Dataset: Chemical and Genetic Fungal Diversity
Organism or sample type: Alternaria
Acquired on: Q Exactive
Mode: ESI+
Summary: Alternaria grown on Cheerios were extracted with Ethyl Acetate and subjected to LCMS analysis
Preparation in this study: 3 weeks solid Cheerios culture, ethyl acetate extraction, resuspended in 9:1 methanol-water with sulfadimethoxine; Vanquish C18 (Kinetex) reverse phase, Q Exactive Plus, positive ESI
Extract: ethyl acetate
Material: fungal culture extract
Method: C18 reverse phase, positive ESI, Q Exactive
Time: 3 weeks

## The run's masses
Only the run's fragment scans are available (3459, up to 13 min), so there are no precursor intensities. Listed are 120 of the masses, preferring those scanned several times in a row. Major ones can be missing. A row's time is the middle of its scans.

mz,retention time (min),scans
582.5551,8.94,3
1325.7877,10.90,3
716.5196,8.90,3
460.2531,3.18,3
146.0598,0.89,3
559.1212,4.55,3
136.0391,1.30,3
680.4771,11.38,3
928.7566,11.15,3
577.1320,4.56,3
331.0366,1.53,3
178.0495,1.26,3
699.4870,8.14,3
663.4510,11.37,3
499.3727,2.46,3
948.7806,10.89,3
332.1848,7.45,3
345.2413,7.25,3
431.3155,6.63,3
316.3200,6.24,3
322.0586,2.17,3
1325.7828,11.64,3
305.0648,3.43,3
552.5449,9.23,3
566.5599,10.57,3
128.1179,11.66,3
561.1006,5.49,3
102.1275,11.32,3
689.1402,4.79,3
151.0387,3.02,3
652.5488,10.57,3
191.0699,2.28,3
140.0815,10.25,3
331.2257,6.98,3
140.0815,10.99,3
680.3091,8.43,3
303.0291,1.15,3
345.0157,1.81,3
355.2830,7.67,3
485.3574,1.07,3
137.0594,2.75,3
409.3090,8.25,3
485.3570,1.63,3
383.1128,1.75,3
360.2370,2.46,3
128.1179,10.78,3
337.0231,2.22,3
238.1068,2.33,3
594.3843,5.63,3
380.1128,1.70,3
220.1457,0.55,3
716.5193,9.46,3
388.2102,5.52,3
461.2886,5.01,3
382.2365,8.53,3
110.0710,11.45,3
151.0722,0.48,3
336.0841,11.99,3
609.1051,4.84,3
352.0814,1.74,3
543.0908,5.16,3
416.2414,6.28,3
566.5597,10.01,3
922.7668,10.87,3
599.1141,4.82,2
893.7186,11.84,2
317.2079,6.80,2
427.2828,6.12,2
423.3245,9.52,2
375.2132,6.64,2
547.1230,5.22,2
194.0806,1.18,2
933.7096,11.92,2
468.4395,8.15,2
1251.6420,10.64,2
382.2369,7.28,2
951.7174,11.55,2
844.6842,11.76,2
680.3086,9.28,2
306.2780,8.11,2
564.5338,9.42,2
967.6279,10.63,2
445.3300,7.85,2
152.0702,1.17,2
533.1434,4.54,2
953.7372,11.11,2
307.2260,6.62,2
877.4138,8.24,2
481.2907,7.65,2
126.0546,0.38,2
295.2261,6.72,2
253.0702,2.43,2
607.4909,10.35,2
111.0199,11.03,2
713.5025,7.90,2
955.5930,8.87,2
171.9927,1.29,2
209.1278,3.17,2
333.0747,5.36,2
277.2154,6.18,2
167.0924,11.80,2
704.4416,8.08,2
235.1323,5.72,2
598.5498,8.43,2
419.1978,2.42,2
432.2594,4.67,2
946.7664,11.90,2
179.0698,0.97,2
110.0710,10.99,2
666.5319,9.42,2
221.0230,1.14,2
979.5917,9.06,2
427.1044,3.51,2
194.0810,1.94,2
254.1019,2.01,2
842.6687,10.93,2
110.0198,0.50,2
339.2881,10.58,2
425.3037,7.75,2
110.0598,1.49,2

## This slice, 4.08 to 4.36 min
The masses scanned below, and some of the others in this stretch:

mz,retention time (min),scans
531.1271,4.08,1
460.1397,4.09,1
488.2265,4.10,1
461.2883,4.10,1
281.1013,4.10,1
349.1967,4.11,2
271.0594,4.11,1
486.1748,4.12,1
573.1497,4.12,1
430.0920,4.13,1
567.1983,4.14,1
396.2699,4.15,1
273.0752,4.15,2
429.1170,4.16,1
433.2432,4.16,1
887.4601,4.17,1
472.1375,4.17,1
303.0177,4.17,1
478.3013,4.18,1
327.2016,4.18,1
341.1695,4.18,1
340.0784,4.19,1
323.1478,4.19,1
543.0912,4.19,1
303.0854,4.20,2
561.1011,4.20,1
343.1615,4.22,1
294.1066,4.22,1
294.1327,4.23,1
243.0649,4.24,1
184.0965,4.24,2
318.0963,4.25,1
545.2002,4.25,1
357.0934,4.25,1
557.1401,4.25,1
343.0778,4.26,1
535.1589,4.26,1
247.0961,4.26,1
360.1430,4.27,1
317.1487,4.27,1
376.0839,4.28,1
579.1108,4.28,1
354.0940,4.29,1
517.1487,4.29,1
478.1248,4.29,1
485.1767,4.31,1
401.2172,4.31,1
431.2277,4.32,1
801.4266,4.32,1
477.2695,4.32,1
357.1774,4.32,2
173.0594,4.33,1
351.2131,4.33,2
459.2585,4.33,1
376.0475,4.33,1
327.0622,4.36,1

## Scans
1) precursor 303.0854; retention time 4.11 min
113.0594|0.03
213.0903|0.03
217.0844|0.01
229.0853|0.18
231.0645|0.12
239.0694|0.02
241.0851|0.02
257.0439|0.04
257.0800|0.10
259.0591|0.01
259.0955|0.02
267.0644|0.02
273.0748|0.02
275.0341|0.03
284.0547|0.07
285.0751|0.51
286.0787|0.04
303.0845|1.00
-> Composition C16H15O6+; not identified further.
Fragment ions:
- 113.0594 = C6H9O2+
- 213.0903 = C14H13O2+ (loss of C2H2O4)
- 229.0853 = C14H13O3+ (loss of C2H2O3)
- 231.0645 = C13H11O4+ (loss of C3H4O2)
- 241.0851 = C15H13O3+ (loss of CH2O3)
- 257.0439 = C14H9O5+ (loss of C2H6O)
- 257.0800 = C15H13O4+ (loss of CH2O2)
- 259.0955 = C15H15O4+ (loss of CO2)
- 285.0751 = C16H13O5+ (loss of H2O)
- 303.0845 = C16H15O6+ precursor

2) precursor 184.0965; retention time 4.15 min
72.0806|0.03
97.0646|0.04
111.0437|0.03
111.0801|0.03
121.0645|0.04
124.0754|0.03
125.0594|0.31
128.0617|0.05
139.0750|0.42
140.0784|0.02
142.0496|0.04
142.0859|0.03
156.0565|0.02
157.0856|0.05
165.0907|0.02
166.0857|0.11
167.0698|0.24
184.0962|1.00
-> Ion C9H14NO3+, likely [M+H]+ of C9H13NO3; structure open.
Fragment ions:
- 72.0806 = C4H10N+
- 97.0646 = C6H9O+ (loss of C3H5NO2)
- 111.0437 = C6H7O2+ (loss of C3H7NO)
- 111.0801 = C7H11O+ (loss of C2H3NO2)
- 121.0645 = C8H9O+ (loss of CH5NO2)
- 124.0754 = C7H10NO+ (loss of C2H4O2)
- 125.0594 = C7H9O2+ (loss of C2H5NO)
- 139.0750 = C8H11O2+ (loss of CH3NO)
- 142.0496 = C6H8NO3+ (loss of C3H6)
- 142.0859 = C7H12NO2+ (loss of C2H2O)
- 157.0856 = C8H13O3+ (loss of HCN)
- 166.0857 = C9H12NO2+ (loss of H2O)
- 167.0698 = C9H11O3+ (loss of NH3)
- 184.0962 = C9H14NO3+ precursor
Possible structures for C9H13NO3 [M+H]+ (probability):
- 3-Aipta, CC(=O)C1=C(O)C(C(C)C)NC1=O 15%
- something else 85%

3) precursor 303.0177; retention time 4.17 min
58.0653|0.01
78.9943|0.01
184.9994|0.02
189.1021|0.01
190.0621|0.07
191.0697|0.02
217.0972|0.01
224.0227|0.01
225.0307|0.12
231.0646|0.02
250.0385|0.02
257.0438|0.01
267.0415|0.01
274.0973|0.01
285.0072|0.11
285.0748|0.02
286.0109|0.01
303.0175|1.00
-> Best ion formula, uncertain: C13H13Cl2O4+.
Fragment ions:
- 78.9943 = C2H4ClO+
- 184.9994 = C8H6ClO3+
- 190.0621 = C11H10O3+•
- 191.0697 = C11H11O3+
- 225.0307 = C11H10ClO3+ (loss of C2H3ClO)
- 250.0385 = C13H11ClO3+•
- 267.0415 = C13H12ClO4+ (loss of HCl)
- 285.0072 = C13H11Cl2O3+ (loss of H2O)
- 303.0175 = C13H13Cl2O4+ precursor

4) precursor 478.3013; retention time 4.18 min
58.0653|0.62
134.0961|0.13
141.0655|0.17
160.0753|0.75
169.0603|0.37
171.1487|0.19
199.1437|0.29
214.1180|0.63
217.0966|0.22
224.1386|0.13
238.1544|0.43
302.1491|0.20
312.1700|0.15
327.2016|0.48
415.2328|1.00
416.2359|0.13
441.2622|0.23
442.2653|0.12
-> By mass alone: 171.1487 C9H19N2O+, 169.0603 C7H9N2O3+, 141.0655 C6H9N2O2+, 134.0961 C9H12N+, 58.0653 C3H8N+. Tentative formulas, best first: C24H40N5O5+ 0.16.

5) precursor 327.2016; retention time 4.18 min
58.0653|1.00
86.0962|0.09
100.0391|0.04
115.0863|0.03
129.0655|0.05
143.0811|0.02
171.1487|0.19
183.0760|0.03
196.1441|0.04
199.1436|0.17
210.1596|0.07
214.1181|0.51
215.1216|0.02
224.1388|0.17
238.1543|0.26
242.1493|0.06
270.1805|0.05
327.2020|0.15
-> Ion C15H27N4O4+, likely [M+H]+ of C15H26N4O4; structure open. Likely class: Carboxylic acids and derivatives.
Fragment ions:
- 58.0653 = C3H8N+
- 86.0962 = C5H12N+
- 129.0655 = C5H9N2O2+
- 171.1487 = C9H19N2O+
- 196.1441 = C10H18N3O+
- 199.1436 = C10H19N2O2+
- 210.1596 = C11H20N3O+
- 214.1181 = C9H16N3O3+
- 224.1388 = C11H18N3O2+
- 238.1543 = C12H20N3O2+ (loss of C3H7NO2)
- 242.1493 = C11H20N3O3+ (loss of C4H7NO)
- 270.1805 = C13H24N3O3+ (loss of C2H3NO)
- 327.2020 = C15H27N4O4+ precursor

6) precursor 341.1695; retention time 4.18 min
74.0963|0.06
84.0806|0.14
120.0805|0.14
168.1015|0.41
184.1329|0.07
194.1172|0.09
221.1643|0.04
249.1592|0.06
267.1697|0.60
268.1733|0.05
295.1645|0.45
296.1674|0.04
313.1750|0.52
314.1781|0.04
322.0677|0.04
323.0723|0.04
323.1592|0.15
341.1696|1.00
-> Ion C16H25N2O6+, likely [M+H]+ of C16H24N2O6; structure open.
Fragment ions:
- 74.0963 = C4H12N+
- 84.0806 = C5H10N+
- 120.0805 = C8H10N+
- 168.1015 = C9H14NO2+
- 184.1329 = C10H18NO2+
- 194.1172 = C11H16NO2+
- 221.1643 = C13H21N2O+
- 249.1592 = C14H21N2O2+ (loss of C2H4O4)
- 267.1697 = C14H23N2O3+ (loss of C2H2O3)
- 295.1645 = C15H23N2O4+ (loss of CH2O2)
- 313.1750 = C15H25N2O5+ (loss of CO)
- 323.1592 = C16H23N2O5+ (loss of H2O)
- 341.1696 = C16H25N2O6+ precursor

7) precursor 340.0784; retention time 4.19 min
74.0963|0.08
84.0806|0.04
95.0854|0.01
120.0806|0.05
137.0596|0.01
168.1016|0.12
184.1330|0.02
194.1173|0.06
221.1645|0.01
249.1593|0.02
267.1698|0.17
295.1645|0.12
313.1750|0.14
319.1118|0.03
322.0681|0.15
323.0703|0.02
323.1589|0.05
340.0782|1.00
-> Composition C16H15NNaO6+; not identified further. Another ion of the same compound would help confirm this.

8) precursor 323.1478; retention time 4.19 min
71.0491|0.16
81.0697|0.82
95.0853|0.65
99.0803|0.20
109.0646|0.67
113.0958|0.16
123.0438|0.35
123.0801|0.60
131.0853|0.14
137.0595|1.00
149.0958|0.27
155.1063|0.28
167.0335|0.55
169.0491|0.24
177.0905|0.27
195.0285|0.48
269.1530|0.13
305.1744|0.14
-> [M+H]+ of C17H22O6; probably COC1CCCC(C)OC(=O)Cc2cc(O)cc(O)c2C(=O)C1 or a near isomer.
Fragment ions:
- 71.0491 = C4H7O+
- 81.0697 = C6H9+
- 95.0853 = C7H11+
- 99.0803 = C6H11O+
- 109.0646 = C7H9O+
- 113.0958 = C7H13O+
- 123.0438 = C7H7O2+
- 123.0801 = C8H11O+
- 131.0853 = C10H11+
- 137.0595 = C8H9O2+
- 149.0958 = C10H13O+
- 155.1063 = C9H15O2+
- 167.0335 = C8H7O4+
- 169.0491 = C8H9O4+
- 177.0905 = C11H13O2+
- 195.0285 = C9H7O5+
Possible structures for C17H22O6 [M+H]+ (probability):
- COC1CCCC(C)OC(=O)Cc2cc(O)cc(O)c2C(=O)C1 27%
- COC1CCC(=O)c2c(O)cc(O)cc2CC(=O)OC(C)CC1 9%
- 7-methoxyresorcylide, COC1CCCC(C)OC(=O)c2c(O)cc(O)cc2CC(=O)C1 3%
- something else 61%

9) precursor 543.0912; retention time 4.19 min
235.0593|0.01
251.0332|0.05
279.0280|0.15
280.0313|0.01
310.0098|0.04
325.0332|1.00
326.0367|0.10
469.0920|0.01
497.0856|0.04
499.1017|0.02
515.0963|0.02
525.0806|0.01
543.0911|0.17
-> Unknown.

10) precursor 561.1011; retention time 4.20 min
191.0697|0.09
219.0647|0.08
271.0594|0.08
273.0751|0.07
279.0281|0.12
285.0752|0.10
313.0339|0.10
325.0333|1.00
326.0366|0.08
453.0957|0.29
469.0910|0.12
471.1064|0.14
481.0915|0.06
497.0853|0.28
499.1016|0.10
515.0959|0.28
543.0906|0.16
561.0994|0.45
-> Ion C29H21O12+, likely [M+H]+ of C29H20O12; structure open.
Fragment ions:
- 191.0697 = C11H11O3+
- 219.0647 = C12H11O4+
- 271.0594 = C15H11O5+
- 273.0751 = C15H13O5+
- 285.0752 = C16H13O5+
- 313.0339 = C16H9O7+
- 325.0333 = C17H9O7+
- 453.0957 = C27H17O7+
- 469.0910 = C27H17O8+ (loss of C2H4O4)
- 471.1064 = C27H19O8+ (loss of C2H2O4)
- 481.0915 = C28H17O8+ (loss of CH4O4)
- 497.0853 = C28H17O9+ (loss of CH2O2 + H2O)
- 499.1016 = C28H19O9+ (loss of CH2O3)
- 515.0959 = C28H19O10+ (loss of CH2O2)
- 543.0906 = C29H19O11+ (loss of H2O)
- 561.0994 = C29H21O12+ precursor
Possible structures for C29H20O12 [M+H]+ (probability):
- Verrulactone E, COc1cc(O)c2c(c1)C1=CC(=O)C3(O)c4c(OC)cc(O)c5c(=O)oc6cc(O)c(O)c(c6c45)C3C1(C)OC2=O 16%
- Alternarlactone B, COc1cc(O)c2c(c1)C1=CC(=O)C3(O)Oc4c(O)cc5oc(=O)c6c(O)cc(OC)cc6c5c4C3C1(C)OC2=O 16%
- something else 68%

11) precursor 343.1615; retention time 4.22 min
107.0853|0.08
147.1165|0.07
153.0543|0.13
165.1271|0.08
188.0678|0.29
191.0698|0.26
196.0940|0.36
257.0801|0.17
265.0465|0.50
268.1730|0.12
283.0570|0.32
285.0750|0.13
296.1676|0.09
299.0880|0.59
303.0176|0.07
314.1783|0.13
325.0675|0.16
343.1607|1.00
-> Composition C17H24N2NaO4+; not identified further. A better scan would help confirm this.

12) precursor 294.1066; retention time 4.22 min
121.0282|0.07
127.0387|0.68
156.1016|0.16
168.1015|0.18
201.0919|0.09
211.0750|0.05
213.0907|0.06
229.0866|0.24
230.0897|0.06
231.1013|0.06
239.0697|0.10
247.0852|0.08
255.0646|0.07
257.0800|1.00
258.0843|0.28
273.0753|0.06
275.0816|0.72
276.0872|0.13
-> By mass alone: 156.1016 C8H14NO2+, 127.0387 C6H7O3+.

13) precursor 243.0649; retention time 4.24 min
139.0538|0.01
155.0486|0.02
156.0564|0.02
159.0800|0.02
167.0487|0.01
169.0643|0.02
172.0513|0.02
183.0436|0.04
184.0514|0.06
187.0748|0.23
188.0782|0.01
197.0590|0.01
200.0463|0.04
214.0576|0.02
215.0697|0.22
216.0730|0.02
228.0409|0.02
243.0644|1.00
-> Composition C14H11O4+; not identified further.
Fragment ions:
- 139.0538 = C11H7+
- 155.0486 = C11H7O+ (loss of C3H4O3)
- 159.0800 = C11H11O+ (loss of C3O3)
- 167.0487 = C12H7O+ (loss of C2H4O3)
- 169.0643 = C12H9O+ (loss of C2H2O3)
- 183.0436 = C12H7O2+ (loss of C2H4O2)
- 184.0514 = C12H8O2+•
- 187.0748 = C12H11O2+ (loss of C2O2)
- 197.0590 = C13H9O2+ (loss of CH2O2)
- 200.0463 = C12H8O3+•
- 215.0697 = C13H11O3+ (loss of CO)
- 228.0409 = C13H8O4+•
- 243.0644 = C14H11O4+ precursor

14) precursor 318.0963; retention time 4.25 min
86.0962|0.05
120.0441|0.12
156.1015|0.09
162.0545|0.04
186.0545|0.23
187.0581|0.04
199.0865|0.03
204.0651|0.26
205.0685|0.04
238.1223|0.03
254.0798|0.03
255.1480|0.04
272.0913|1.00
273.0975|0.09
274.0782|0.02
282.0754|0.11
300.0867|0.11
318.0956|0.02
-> Ion C16H16NO6+, likely [M+H]+ of C16H15NO6; structure open.
Fragment ions:
- 120.0441 = C7H6NO+
- 186.0545 = C11H8NO2+
- 204.0651 = C11H10NO3+
- 272.0913 = C15H14NO4+ (loss of CH2O2)
- 282.0754 = C16H12NO4+ (loss of 2 H2O)
- 300.0867 = C16H14NO5+ (loss of H2O)
- 318.0956 = C16H16NO6+ precursor

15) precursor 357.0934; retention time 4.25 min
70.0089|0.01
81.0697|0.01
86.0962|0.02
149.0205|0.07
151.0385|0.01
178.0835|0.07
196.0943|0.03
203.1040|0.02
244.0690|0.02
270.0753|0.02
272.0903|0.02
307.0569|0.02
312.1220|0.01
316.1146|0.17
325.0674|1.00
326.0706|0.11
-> Ion C17H18NaO7+, likely [M+Na]+ of C17H18O7; structure open.
Fragment ions:
- 149.0205 = C6H6NaO3+
- 325.0674 = C16H14NaO6+ (loss of CH4O)

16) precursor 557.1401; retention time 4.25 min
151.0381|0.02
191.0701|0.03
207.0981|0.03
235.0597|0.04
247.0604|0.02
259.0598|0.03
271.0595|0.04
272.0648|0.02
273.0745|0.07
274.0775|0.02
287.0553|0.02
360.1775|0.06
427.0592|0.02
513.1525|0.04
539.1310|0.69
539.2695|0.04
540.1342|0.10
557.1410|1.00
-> Best ion formula, uncertain: C29H26NaO10+.
Fragment ions:
- 191.0701 = C11H11O3+
- 235.0597 = C12H11O5+
- 271.0595 = C15H11O5+
- 273.0745 = C15H13O5+
- 513.1525 = C28H26NaO8+ (loss of CO2)
- 539.1310 = C29H24NaO9+ (loss of H2O)
- 557.1410 = C29H26NaO10+ precursor

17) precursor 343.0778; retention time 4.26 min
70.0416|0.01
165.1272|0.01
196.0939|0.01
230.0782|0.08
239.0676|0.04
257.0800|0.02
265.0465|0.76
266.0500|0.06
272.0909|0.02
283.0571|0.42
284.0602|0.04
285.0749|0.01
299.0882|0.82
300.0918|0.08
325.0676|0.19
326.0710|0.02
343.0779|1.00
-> Ion C16H16NaO7+, likely [M+Na]+ of C16H16O7; structure open.
Fragment ions:
- 239.0676 = C13H12NaO3+
- 265.0465 = C14H10NaO4+ (loss of C2H6O3)
- 283.0571 = C14H12NaO5+ (loss of C2H4O2)
- 299.0882 = C15H16NaO5+ (loss of CO2)
- 325.0676 = C16H14NaO6+ (loss of H2O)
- 343.0779 = C16H16NaO7+ precursor

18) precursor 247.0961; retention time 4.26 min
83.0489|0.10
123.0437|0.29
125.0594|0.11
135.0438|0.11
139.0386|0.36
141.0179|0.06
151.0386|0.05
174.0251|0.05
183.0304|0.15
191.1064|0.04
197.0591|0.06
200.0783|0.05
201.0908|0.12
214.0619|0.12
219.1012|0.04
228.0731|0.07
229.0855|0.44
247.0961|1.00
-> Ion C14H15O4+, likely [M+H]+ of C14H14O4; structure open.
Fragment ions:
- 83.0489 = C5H7O+
- 123.0437 = C7H7O2+
- 125.0594 = C7H9O2+
- 135.0438 = C8H7O2+
- 139.0386 = C7H7O3+
- 141.0179 = C6H5O4+
- 151.0386 = C8H7O3+ (loss of C6H8O)
- 191.1064 = C12H15O2+ (loss of C2O2)
- 197.0591 = C13H9O2+
- 201.0908 = C13H13O2+ (loss of CH2O2)
- 214.0619 = C13H10O3+•
- 219.1012 = C13H15O3+ (loss of CO)
- 229.0855 = C14H13O3+ (loss of H2O)
- 247.0961 = C14H15O4+ precursor

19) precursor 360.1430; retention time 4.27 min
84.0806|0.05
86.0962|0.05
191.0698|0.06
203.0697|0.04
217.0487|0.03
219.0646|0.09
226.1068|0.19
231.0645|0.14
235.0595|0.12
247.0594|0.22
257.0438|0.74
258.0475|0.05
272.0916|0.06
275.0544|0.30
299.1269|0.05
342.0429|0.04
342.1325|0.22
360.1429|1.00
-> Ion C19H22NO6+, likely [M+H]+ of C19H21NO6; structure open.
Fragment ions:
- 84.0806 = C5H10N+
- 86.0962 = C5H12N+
- 191.0698 = C11H11O3+
- 203.0697 = C12H11O3+
- 217.0487 = C12H9O4+
- 219.0646 = C12H11O4+
- 226.1068 = C11H16NO4+
- 231.0645 = C13H11O4+
- 235.0595 = C12H11O5+
- 247.0594 = C13H11O5+
- 257.0438 = C14H9O5+
- 272.0916 = C15H14NO4+ (loss of C4H8O2)
- 275.0544 = C14H11O6+ (loss of C5H11N)
- 299.1269 = C18H19O4+ (loss of CH3NO2)
- 342.1325 = C19H20NO5+ (loss of H2O)
- 360.1429 = C19H22NO6+ precursor

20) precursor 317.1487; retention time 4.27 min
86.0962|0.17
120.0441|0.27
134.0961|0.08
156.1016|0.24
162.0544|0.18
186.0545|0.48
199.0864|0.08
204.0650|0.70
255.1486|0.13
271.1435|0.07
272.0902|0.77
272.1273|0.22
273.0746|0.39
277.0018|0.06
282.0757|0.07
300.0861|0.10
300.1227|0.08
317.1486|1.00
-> Ion C17H21N2O4+, likely [M+H]+ of C17H20N2O4; structure open.
Fragment ions:
- 86.0962 = C5H12N+
- 120.0441 = C7H6NO+
- 134.0961 = C9H12N+
- 156.1016 = C8H14NO2+
- 162.0544 = C9H8NO2+
- 186.0545 = C11H8NO2+
- 199.0864 = C12H11N2O+
- 204.0650 = C11H10NO3+
- 255.1486 = C16H19N2O+ (loss of CH2O3)
- 271.1435 = C16H19N2O2+ (loss of CH2O2)
- 272.0902 = C15H14NO4+ (loss of C2H7N)
- 272.1273 = C16H18NO3+ (loss of CH3NO)
- 300.1227 = C17H18NO4+ (loss of NH3)
- 317.1486 = C17H21N2O4+ precursor

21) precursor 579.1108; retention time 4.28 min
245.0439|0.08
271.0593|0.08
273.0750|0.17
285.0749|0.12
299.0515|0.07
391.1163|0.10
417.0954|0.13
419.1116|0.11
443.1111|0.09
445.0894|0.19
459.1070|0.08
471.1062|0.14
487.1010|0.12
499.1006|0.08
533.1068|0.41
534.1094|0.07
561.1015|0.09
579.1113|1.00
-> Ion C29H23O13+, likely [M+H]+ of C29H22O13; structure open.
Fragment ions:
- 245.0439 = C13H9O5+
- 271.0593 = C15H11O5+
- 273.0750 = C15H13O5+
- 285.0749 = C16H13O5+
- 391.1163 = C23H19O6+
- 417.0954 = C24H17O7+
- 419.1116 = C24H19O7+
- 443.1111 = C26H19O7+
- 445.0894 = C25H17O8+
- 459.1070 = C26H19O8+
- 471.1062 = C27H19O8+
- 487.1010 = C27H19O9+ (loss of C2H4O4)
- 499.1006 = C28H19O9+ (loss of CH4O4)
- 533.1068 = C28H21O11+ (loss of CH2O2)
- 561.1015 = C29H21O12+ (loss of H2O)
- 579.1113 = C29H23O13+ precursor

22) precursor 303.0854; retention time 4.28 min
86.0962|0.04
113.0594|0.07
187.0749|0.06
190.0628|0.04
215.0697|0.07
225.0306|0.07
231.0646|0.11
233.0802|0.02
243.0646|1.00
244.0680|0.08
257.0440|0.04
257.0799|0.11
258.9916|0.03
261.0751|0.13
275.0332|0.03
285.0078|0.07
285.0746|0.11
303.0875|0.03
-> Composition C16H15O6+; not identified further.
Fragment ions:
- 113.0594 = C6H9O2+
- 187.0749 = C12H11O2+
- 215.0697 = C13H11O3+ (loss of C3H4O3)
- 231.0646 = C13H11O4+ (loss of C3H4O2)
- 243.0646 = C14H11O4+ (loss of C2H4O2)
- 257.0799 = C15H13O4+ (loss of CH2O2)
- 261.0751 = C14H13O5+ (loss of C2H2O)
- 285.0746 = C16H13O5+ (loss of H2O)
- 303.0875 = C16H15O6+ precursor

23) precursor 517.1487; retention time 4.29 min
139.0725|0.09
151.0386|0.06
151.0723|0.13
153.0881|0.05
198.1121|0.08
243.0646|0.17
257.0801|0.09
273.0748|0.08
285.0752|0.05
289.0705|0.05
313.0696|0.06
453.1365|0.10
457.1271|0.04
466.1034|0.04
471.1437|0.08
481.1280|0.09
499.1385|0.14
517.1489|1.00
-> Level 4: C20H19F2N10O5+.
Fragment ions:
- 151.0386 = C8H7O3+
- 198.1121 = C10H16NO3+
- 313.0696 = C11H6FN10O+
- 453.1365 = C18H17N10O5+ (loss of C2H2F2)
- 457.1271 = C18H15F2N10O3+ (loss of C2H4O2)
- 466.1034 = C19H12F2N10O3+•
- 471.1437 = C19H17F2N10O3+ (loss of CH2O2)
- 481.1280 = C20H15F2N10O3+ (loss of 2 H2O)
- 499.1385 = C20H17F2N10O4+ (loss of H2O)
- 517.1489 = C20H19F2N10O5+ precursor

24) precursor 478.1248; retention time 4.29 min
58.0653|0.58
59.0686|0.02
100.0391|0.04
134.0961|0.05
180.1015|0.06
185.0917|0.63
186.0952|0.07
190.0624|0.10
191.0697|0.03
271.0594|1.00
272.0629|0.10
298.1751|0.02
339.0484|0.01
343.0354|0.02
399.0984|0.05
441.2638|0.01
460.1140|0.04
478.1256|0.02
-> By mass alone: 134.0961 C9H12N+, 58.0653 C3H8N+.

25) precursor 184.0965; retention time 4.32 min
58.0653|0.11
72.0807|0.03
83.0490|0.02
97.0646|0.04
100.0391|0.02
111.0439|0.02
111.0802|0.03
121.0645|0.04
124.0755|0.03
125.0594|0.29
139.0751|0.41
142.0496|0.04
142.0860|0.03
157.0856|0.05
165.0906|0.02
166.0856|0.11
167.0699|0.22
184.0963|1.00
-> Ion C9H14NO3+, likely [M+H]+ of C9H13NO3; structure open.
Fragment ions:
- 58.0653 = C3H8N+
- 72.0807 = C4H10N+
- 83.0490 = C5H7O+
- 97.0646 = C6H9O+ (loss of C3H5NO2)
- 100.0391 = C4H6NO2+ (loss of C5H8O)
- 111.0439 = C6H7O2+ (loss of C3H7NO)
- 111.0802 = C7H11O+ (loss of C2H3NO2)
- 121.0645 = C8H9O+ (loss of CH5NO2)
- 124.0755 = C7H10NO+ (loss of C2H4O2)
- 125.0594 = C7H9O2+ (loss of C2H5NO)
- 139.0751 = C8H11O2+ (loss of CH3NO)
- 142.0496 = C6H8NO3+ (loss of C3H6)
- 142.0860 = C7H12NO2+ (loss of C2H2O)
- 157.0856 = C8H13O3+ (loss of HCN)
- 166.0856 = C9H12NO2+ (loss of H2O)
- 167.0699 = C9H11O3+ (loss of NH3)
- 184.0963 = C9H14NO3+ precursor
Possible structures for C9H13NO3 [M+H]+ (probability):
- 3-Aipta, CC(=O)C1=C(O)C(C(C)C)NC1=O 15%
- something else 85%

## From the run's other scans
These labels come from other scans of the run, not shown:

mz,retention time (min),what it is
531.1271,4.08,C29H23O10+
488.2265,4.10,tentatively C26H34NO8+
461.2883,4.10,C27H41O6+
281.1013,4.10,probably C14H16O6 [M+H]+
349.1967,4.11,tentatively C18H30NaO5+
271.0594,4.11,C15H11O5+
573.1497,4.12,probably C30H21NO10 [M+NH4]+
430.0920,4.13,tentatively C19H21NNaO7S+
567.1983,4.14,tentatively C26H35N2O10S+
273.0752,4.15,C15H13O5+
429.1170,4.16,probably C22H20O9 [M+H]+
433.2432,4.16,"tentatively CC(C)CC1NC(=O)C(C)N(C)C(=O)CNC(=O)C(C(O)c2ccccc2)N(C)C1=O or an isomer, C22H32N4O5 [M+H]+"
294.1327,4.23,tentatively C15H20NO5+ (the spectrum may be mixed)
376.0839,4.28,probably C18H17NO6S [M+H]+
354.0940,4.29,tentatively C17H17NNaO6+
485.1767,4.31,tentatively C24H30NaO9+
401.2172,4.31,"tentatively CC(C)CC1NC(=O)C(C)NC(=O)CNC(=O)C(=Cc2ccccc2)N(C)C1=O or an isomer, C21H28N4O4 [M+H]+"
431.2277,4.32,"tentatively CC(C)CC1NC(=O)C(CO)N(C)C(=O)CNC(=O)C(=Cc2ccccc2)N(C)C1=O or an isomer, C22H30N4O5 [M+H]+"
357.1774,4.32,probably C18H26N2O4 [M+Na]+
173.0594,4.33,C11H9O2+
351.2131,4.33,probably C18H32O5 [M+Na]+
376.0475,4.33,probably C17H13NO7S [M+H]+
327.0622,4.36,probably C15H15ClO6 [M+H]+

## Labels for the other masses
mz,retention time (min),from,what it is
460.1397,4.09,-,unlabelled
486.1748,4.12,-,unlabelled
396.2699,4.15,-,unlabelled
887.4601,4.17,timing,probably [2M+Na]+ of the molecule that gives 433.2432 (C22H32N4O5)
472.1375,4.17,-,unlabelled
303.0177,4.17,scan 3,tentatively C13H13Cl2O4+
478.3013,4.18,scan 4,unlabelled
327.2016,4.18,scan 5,probably C15H26N4O4 [M+H]+
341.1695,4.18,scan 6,probably C16H24N2O6 [M+H]+
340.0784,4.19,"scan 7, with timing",probably [M+Na]+ of the molecule that gives 318.0963 (C16H15NO6)
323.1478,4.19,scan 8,"likely COC1CCCC(C)OC(=O)Cc2cc(O)cc(O)c2C(=O)C1 or an isomer, C17H22O6 [M+H]+"
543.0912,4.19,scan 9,unlabelled
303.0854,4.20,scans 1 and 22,C16H15O6+
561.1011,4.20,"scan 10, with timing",probably [M+H-H2O]+ of the molecule that gives 579.1108 (C29H22O13)
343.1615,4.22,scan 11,probably C17H24N2NaO4+
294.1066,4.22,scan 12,unlabelled
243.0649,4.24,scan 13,C14H11O4+
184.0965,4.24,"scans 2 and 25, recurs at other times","probably C9H13NO3 [M+H]+ (perhaps background, or a peak's tail)"
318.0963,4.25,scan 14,probably C16H15NO6 [M+H]+
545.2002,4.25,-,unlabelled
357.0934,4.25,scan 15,probably C17H18O7 [M+Na]+
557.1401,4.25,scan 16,tentatively C29H26NaO10+
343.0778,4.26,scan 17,probably C16H16O7 [M+Na]+
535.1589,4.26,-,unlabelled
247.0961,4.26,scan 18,probably C14H14O4 [M+H]+
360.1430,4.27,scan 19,probably C19H21NO6 [M+H]+
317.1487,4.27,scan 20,probably C17H20N2O4 [M+H]+
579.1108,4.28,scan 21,probably C29H22O13 [M+H]+
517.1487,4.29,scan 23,C20H19F2N10O5+
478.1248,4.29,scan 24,unlabelled
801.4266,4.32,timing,probably [2M+H]+ of the molecule that gives 401.2172 (C21H28N4O4)
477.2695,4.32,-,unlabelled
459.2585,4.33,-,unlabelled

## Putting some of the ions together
- At 4.16 min, 2 masses probably come from one molecule, tentatively CC(C)CC1NC(=O)C(C)N(C)C(=O)CNC(=O)C(C(O)c2ccccc2)N(C)C1=O or an isomer (C22H32N4O5): 433.2432 [M+H]+ and 887.4601 [2M+Na]+.
- At 4.25 min, 2 masses probably come from one molecule, C16H15NO6: 318.0963 [M+H]+ and 340.0784 [M+Na]+.
- At 4.28 min, 2 masses probably come from one molecule, C29H22O13: 579.1108 [M+H]+ and 561.1011 [M+H-H2O]+.
- At 4.31 min, 2 masses probably come from one molecule, tentatively CC(C)CC1NC(=O)C(C)NC(=O)CNC(=O)C(=Cc2ccccc2)N(C)C1=O or an isomer (C21H28N4O4): 401.2172 [M+H]+ and 801.4266 [2M+H]+.